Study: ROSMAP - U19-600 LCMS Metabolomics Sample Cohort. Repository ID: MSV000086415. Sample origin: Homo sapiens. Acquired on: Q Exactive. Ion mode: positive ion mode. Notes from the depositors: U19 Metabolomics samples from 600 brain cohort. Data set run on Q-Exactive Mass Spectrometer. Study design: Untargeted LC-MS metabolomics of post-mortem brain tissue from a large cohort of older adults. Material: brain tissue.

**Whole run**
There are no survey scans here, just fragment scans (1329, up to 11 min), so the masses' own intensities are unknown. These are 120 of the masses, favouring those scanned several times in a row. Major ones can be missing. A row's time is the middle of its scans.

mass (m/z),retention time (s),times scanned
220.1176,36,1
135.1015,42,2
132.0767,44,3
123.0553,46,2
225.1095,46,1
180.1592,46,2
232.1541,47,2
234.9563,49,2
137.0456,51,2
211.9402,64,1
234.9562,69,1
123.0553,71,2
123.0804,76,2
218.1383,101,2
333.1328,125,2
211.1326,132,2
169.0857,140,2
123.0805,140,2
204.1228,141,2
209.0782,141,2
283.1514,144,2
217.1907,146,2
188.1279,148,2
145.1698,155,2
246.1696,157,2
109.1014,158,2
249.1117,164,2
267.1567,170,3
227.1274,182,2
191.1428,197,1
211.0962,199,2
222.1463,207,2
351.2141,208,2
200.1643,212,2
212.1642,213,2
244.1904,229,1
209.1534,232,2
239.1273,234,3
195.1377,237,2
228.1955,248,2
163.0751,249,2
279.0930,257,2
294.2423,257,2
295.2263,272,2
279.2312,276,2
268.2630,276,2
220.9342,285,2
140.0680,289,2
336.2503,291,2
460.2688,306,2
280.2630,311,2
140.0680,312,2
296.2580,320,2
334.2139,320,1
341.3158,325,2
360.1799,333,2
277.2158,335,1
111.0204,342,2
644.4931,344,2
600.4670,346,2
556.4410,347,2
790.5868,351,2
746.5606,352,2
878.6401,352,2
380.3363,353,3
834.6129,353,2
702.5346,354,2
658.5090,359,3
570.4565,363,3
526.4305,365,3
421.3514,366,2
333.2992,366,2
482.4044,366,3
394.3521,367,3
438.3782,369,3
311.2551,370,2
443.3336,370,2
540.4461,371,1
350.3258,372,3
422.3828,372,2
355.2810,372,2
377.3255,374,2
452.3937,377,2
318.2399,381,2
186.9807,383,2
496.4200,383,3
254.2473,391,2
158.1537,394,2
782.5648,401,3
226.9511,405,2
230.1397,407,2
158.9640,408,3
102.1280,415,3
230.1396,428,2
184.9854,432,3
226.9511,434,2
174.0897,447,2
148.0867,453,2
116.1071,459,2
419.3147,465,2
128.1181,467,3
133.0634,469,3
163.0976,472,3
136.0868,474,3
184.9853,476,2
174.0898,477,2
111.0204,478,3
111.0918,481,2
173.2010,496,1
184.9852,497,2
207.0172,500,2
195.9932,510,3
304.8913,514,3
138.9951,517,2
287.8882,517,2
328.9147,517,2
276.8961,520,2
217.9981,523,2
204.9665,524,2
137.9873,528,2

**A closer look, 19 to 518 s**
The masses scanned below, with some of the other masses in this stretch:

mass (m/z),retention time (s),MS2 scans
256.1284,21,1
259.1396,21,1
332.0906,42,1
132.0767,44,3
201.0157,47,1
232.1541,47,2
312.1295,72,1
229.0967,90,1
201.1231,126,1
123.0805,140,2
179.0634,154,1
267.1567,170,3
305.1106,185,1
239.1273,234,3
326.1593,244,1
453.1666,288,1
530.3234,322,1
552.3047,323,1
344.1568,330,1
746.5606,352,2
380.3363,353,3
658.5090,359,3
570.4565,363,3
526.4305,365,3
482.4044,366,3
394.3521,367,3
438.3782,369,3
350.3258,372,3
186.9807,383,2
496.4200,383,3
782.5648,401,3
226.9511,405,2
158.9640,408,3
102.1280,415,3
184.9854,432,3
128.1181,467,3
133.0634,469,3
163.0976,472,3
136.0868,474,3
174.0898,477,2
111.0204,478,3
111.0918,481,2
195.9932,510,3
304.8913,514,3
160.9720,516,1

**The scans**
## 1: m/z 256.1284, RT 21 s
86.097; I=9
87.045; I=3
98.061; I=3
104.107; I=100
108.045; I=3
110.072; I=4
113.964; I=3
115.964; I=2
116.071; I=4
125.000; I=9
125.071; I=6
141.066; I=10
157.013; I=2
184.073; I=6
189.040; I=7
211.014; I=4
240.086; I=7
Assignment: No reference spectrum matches. Ranked ion formulas (unconfirmed): C11H18N3O4+ 0.16. Low-mass fragments fit 141.066 C6H9N2O2+, 125.071 C6H9N2O+, 104.107 C5H14NO+, 86.097 C5H12N+.

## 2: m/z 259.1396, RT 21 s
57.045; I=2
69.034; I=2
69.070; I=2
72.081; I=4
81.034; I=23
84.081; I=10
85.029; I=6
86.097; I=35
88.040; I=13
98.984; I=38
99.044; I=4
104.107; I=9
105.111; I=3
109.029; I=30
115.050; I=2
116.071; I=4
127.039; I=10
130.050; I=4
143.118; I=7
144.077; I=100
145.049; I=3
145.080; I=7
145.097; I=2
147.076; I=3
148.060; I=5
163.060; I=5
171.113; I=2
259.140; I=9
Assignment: Ion formula probably C10H19N4O4+. The call may need more than this one scan. Estimated probability 0.55.
Peak formulas, by exact mass:
m/z 259.140 C10H19N4O4+ precursor
m/z 148.060 C5H10NO4+ loss of C5H9N3
m/z 144.077 C5H10N3O2+ loss of C5H9NO2
m/z 143.118 C7H15N2O+ loss of C3H4N2O3
m/z 127.039 C6H7O3+ loss of C4H12N4O
m/z 109.029 C6H5O2+ loss of C4H14N4O2
m/z 104.107 C5H14NO+ loss of C5H5N3O3
m/z 99.044 C5H7O2+ loss of C5H12N4O2
m/z 88.040 C3H6NO2+ loss of C7H13N3O2
m/z 86.097 C5H12N+ loss of C5H7N3O4
m/z 85.029 C4H5O2+ loss of C6H14N4O2
m/z 84.081 C5H10N+ loss of C5H9N3O4
m/z 81.034 C5H5O+ loss of C5H14N4O3
m/z 72.081 C4H10N+ loss of C6H9N3O4

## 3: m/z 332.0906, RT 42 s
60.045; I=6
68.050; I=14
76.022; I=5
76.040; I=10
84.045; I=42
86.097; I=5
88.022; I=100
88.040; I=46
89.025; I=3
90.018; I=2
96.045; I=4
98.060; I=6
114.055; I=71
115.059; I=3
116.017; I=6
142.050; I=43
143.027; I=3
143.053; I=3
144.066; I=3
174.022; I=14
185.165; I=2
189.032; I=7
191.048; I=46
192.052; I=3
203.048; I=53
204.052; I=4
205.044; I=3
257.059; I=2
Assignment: Ion C12H18N3O6S+, likely [M+H]+ of C12H17N3O6S; structure open. Estimated probability 0.81.
Peak formulas, by exact mass:
m/z 203.048 C7H11N2O3S+ loss of C5H7NO3
m/z 191.048 C6H11N2O3S+ loss of C6H7NO3
m/z 189.032 C6H9N2O3S+ loss of C6H9NO3
m/z 174.022 C6H8NO3S+ loss of C6H10N2O3
m/z 142.050 C6H8NO3+ loss of C6H10N2O3S
m/z 116.017 C4H6NOS+
m/z 114.055 C5H8NO2+
m/z 98.060 C5H8NO+
m/z 96.045 C5H6NO+
m/z 88.040 C3H6NO2+
m/z 88.022 C3H6NS+
m/z 86.097 C5H12N+
m/z 84.045 C4H6NO+
m/z 76.040 C2H6NO2+
m/z 76.022 C2H6NS+
m/z 68.050 C4H6N+
m/z 60.045 C2H6NO+

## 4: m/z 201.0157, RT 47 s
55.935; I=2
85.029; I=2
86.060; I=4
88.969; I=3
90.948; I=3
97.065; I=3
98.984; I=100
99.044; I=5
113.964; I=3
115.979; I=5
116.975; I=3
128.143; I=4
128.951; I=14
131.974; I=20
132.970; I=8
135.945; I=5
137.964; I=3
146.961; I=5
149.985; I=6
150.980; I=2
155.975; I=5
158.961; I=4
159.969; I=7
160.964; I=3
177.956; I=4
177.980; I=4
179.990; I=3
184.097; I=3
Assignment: Ion C4H10O7P+, likely [M+H]+ of C4H9O7P; structure open. Estimated probability 0.76.
Peak formulas, by exact mass:
m/z 132.970 C3H2O4P+
m/z 98.984 H4O4P+ loss of C4H6O3
Structure candidates for C4H9O7P [M+H]+, most likely first:
Erythrose 4-phosphate, O=CC(O)C(O)COP(=O)(O)O (0.27)
[(2R)-1,4-dihydroxy-3-oxobutan-2-yl] dihydrogen phosphate, O=C(CO)C(CO)OP(=O)(O)O (0.05)
phosphono 2,3-dihydroxybutanoate, CC(O)C(O)C(=O)OP(=O)(O)O (0.03)
not listed (0.65)

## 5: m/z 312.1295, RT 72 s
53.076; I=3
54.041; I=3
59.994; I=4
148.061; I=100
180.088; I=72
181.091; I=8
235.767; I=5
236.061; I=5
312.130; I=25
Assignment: [M+H]+ of C12H17N5O5, probably COCNc1ncnc2c1ncn2C1OC(CO)C(O)C1O. Estimated probability 0.71.
Peak formulas, by exact mass:
m/z 312.130 C12H18N5O5+ precursor
m/z 180.088 C7H10N5O+ (*n1cnc2c(NCOC)ncnc21)
Structure candidates for C12H17N5O5 [M+H]+, most likely first:
COCNc1ncnc2c1ncn2C1OC(CO)C(O)C1O (0.71)
not listed (0.29)

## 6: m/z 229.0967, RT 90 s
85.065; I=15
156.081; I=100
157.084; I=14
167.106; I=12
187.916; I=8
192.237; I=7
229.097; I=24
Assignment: Ion formula probably C13H13N2O2+. Estimated probability 0.51.
Peak formulas, by exact mass:
m/z 229.097 C13H13N2O2+ precursor
m/z 156.081 C11H10N+ loss of C2H3NO2
m/z 85.065 C5H9O+ loss of C8H4N2O

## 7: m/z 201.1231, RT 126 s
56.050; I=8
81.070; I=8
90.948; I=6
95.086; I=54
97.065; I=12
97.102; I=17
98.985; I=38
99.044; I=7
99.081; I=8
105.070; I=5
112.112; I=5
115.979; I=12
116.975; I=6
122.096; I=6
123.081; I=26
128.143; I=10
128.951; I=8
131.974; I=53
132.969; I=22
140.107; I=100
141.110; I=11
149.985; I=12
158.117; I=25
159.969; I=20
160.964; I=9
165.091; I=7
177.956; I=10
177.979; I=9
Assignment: Ion formula probably C9H17N2O3+. Estimated probability 0.76.
Peak formulas, by exact mass:
m/z 158.117 C8H16NO2+ loss of HNCO
m/z 140.107 C8H14NO+ loss of CH3NO2
m/z 123.081 C8H11O+ loss of CH6N2O2
m/z 122.096 C8H12N+ loss of CH5NO3
m/z 112.112 C7H14N+ loss of C2H3NO3
m/z 105.070 C8H9+
m/z 99.081 C6H11O+ loss of C3H6N2O2
m/z 99.044 C5H7O2+ loss of C4H10N2O
m/z 97.102 C7H13+ loss of C2H4N2O3
m/z 97.065 C6H9O+ loss of C3H8N2O2
m/z 95.086 C7H11+ loss of C2H6N2O3
m/z 81.070 C6H9+ loss of C3H8N2O3
m/z 56.050 C3H6N+ loss of C6H11NO3

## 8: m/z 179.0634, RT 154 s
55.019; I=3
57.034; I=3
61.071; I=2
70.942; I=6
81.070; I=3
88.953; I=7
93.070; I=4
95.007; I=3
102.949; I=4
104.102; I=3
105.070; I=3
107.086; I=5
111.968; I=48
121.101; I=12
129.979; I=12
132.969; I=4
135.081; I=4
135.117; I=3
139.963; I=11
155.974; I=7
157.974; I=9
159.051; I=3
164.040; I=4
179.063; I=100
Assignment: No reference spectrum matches. Formula: undetermined. Low-mass fragments fit 105.070 C8H9+, 93.070 C7H9+.

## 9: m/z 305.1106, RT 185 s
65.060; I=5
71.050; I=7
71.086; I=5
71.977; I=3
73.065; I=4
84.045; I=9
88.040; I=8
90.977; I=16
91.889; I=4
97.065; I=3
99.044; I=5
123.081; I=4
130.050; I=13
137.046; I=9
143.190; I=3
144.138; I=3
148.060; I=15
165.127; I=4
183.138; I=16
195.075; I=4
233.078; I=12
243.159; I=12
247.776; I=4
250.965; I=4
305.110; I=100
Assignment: Ion formula probably C13H18N2NaO5+. Another ion of the same compound would help confirm this. Estimated probability 0.69.
Peak formulas, by exact mass:
m/z 305.110 C13H18N2NaO5+ precursor
m/z 233.078 C11H14NaO4+ loss of C2H4N2O
m/z 195.075 C7H12N2NaO3+ loss of C6H6O2
m/z 165.127 C11H17O+ loss of C2HN2NaO4
m/z 148.060 C5H10NO4+ loss of C8H8NNaO
m/z 130.050 C5H8NO3+ loss of C8H10NNaO2
m/z 123.081 C8H11O+ loss of C5H7N2NaO4
m/z 99.044 C5H7O2+
m/z 97.065 C6H9O+
m/z 88.040 C3H6NO2+
m/z 84.045 C4H6NO+
m/z 73.065 C4H9O+
m/z 71.086 C5H11+
m/z 71.050 C4H7O+

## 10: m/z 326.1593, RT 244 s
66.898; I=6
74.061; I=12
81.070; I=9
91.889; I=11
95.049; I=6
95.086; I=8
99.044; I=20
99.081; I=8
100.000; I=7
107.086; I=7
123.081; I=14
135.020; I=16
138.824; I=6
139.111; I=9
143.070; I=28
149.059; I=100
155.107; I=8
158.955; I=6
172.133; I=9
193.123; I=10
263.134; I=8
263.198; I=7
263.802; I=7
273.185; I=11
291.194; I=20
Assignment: Ion formula probably C16H24NO6+. Estimated probability 0.80.
Peak formulas, by exact mass:
m/z 193.123 C12H17O2+ loss of C4H7NO4
m/z 172.133 C9H18NO2+ loss of C7H6O4
m/z 155.107 C9H15O2+ loss of C7H9NO4
m/z 149.059 C9H9O2+ loss of C7H15NO4
m/z 143.070 C7H11O3+ loss of C9H13NO3
m/z 139.111 C9H15O+ loss of C7H9NO5
m/z 123.081 C8H11O+
m/z 107.086 C8H11+
m/z 99.081 C6H11O+
m/z 99.044 C5H7O2+
m/z 95.086 C7H11+
m/z 95.049 C6H7O+
m/z 81.070 C6H9+

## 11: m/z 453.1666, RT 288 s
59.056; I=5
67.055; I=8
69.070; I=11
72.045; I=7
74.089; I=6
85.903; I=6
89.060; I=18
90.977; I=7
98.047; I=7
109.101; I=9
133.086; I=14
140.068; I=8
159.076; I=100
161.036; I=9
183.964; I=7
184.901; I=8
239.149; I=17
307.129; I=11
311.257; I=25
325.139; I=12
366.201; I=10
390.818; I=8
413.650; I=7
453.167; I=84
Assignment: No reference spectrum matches. Formula: undetermined. Low-mass fragments fit 159.076 C6H11N2O3+, 133.086 C6H13O3+, 109.101 C8H13+, 89.060 C4H9O2+, 67.055 C5H7+.

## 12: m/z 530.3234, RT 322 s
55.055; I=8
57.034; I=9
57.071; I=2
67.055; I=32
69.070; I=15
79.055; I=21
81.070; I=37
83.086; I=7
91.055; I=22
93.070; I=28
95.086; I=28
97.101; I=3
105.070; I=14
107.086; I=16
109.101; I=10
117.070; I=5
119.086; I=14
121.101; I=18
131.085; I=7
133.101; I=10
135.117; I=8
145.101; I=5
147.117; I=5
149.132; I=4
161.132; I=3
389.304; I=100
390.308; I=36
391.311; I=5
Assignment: [M+H]+ of LPE 22:4, C27H48NO7P (rule-based lipid annotation).
Peak formulas, by exact mass:
m/z 389.304 C25H41O3+ loss of C2H8NO4P
m/z 147.117 C11H15+
m/z 145.101 C11H13+
m/z 135.117 C10H15+
m/z 133.101 C10H13+
m/z 131.085 C10H11+
m/z 121.101 C9H13+
m/z 119.086 C9H11+
m/z 117.070 C9H9+
m/z 109.101 C8H13+
m/z 107.086 C8H11+
m/z 105.070 C8H9+
m/z 95.086 C7H11+
m/z 93.070 C7H9+
m/z 91.055 C7H7+
m/z 83.086 C6H11+
m/z 81.070 C6H9+
m/z 79.055 C6H7+
m/z 69.070 C5H9+
m/z 67.055 C5H7+
m/z 57.034 C3H5O+
m/z 55.055 C4H7+

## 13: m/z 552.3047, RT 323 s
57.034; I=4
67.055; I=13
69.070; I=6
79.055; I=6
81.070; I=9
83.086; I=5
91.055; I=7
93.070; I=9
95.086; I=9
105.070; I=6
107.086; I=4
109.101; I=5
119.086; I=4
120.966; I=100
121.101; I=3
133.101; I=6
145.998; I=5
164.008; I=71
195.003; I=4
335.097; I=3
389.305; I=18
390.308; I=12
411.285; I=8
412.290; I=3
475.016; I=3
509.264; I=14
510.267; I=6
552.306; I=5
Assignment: Elutes with scan 12, and together they fit one molecule, C27H48NO7P, as [M+H]+ there and [M+Na]+ here. The ion is then C27H48NNaO7P+.
Peak formulas, by exact mass:
m/z 552.306 C27H48NNaO7P+ precursor
m/z 509.264 C25H43NaO7P+ loss of C2H5N
m/z 389.305 C25H41O3+ loss of C2H7NNaO4P
m/z 195.003 C3H9NaO6P+
m/z 164.008 C2H8NNaO4P+
m/z 145.998 C2H6NNaO3P+
m/z 133.101 C10H13+
m/z 109.101 C8H13+
m/z 107.086 C8H11+
m/z 105.070 C8H9+
m/z 95.086 C7H11+
m/z 93.070 C7H9+
m/z 91.055 C7H7+
m/z 83.086 C6H11+
m/z 81.070 C6H9+
m/z 79.055 C6H7+
m/z 69.070 C5H9+
m/z 67.055 C5H7+

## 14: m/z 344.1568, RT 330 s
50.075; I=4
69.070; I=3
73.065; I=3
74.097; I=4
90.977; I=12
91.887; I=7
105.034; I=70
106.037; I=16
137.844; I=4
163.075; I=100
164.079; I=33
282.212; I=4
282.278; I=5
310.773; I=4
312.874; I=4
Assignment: Tentatively Di(propylene glycol) dibenzoate, CC(COCC(C)OC(=O)c1ccccc1)OC(=O)c1ccccc1 (C20H22O5, [M+H]+). Estimated probability 0.57. Likely class: Benzene and substituted derivatives. The selected precursor is its M+1 isotope peak.

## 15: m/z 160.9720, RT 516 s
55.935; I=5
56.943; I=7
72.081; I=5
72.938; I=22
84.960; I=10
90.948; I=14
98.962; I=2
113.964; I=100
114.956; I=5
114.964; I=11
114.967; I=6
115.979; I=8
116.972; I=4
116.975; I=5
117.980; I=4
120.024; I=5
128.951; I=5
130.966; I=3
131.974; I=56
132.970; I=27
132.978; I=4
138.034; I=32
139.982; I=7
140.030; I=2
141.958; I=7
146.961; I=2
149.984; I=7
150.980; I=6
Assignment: Likely inorganic or metal-containing ion. Estimated probability 0.80.

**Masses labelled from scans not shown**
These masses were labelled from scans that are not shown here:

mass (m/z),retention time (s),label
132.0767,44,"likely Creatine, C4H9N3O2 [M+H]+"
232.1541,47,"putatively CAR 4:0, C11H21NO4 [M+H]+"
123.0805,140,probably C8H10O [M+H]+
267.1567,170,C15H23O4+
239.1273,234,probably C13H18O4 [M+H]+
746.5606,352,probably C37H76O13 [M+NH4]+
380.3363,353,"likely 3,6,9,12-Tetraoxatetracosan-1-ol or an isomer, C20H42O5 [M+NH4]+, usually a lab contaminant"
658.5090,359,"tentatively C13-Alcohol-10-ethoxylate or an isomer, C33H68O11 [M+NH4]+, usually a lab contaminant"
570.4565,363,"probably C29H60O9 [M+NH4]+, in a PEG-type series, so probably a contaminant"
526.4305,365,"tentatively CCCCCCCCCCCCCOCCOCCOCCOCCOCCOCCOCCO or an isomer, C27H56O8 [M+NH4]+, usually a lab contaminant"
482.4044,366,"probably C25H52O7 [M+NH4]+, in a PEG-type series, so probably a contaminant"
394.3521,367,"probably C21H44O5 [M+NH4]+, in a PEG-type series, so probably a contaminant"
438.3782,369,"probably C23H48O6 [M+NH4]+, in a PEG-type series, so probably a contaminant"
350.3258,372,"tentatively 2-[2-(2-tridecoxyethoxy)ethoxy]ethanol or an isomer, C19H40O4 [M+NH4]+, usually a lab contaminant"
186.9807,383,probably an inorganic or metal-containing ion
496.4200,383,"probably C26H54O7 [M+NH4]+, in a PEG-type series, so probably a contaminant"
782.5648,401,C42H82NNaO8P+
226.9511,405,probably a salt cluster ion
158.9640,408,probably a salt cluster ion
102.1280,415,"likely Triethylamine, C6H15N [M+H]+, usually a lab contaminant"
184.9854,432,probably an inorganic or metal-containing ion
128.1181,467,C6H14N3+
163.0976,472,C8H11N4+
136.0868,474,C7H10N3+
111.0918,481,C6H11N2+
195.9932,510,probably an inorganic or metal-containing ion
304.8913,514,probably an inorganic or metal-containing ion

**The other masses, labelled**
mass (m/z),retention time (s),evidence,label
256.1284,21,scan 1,unlabelled
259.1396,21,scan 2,tentatively C10H19N4O4+
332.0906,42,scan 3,probably C12H17N3O6S [M+H]+
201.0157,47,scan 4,probably C4H9O7P [M+H]+
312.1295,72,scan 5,"likely COCNc1ncnc2c1ncn2C1OC(CO)C(O)C1O, C12H17N5O5 [M+H]+"
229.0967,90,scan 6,tentatively C13H13N2O2+
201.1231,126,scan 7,tentatively C9H17N2O3+
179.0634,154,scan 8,unlabelled
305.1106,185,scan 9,tentatively C13H18N2NaO5+
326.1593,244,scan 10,tentatively C16H24NO6+
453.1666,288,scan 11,unlabelled
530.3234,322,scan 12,"LPE 22:4, C27H48NO7P [M+H]+"
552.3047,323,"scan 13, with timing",probably [M+Na]+ of the molecule that gives 530.3234 (LPE 22:4)
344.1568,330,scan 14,perhaps an isotope peak of C20H23O5+
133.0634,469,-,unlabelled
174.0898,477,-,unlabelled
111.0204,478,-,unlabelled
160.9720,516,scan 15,probably an inorganic or metal-containing ion

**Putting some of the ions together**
- At 322 s, 2 masses probably come from one molecule, LPE 22:4 (C27H48NO7P): 530.3234 [M+H]+ and 552.3047 [M+Na]+.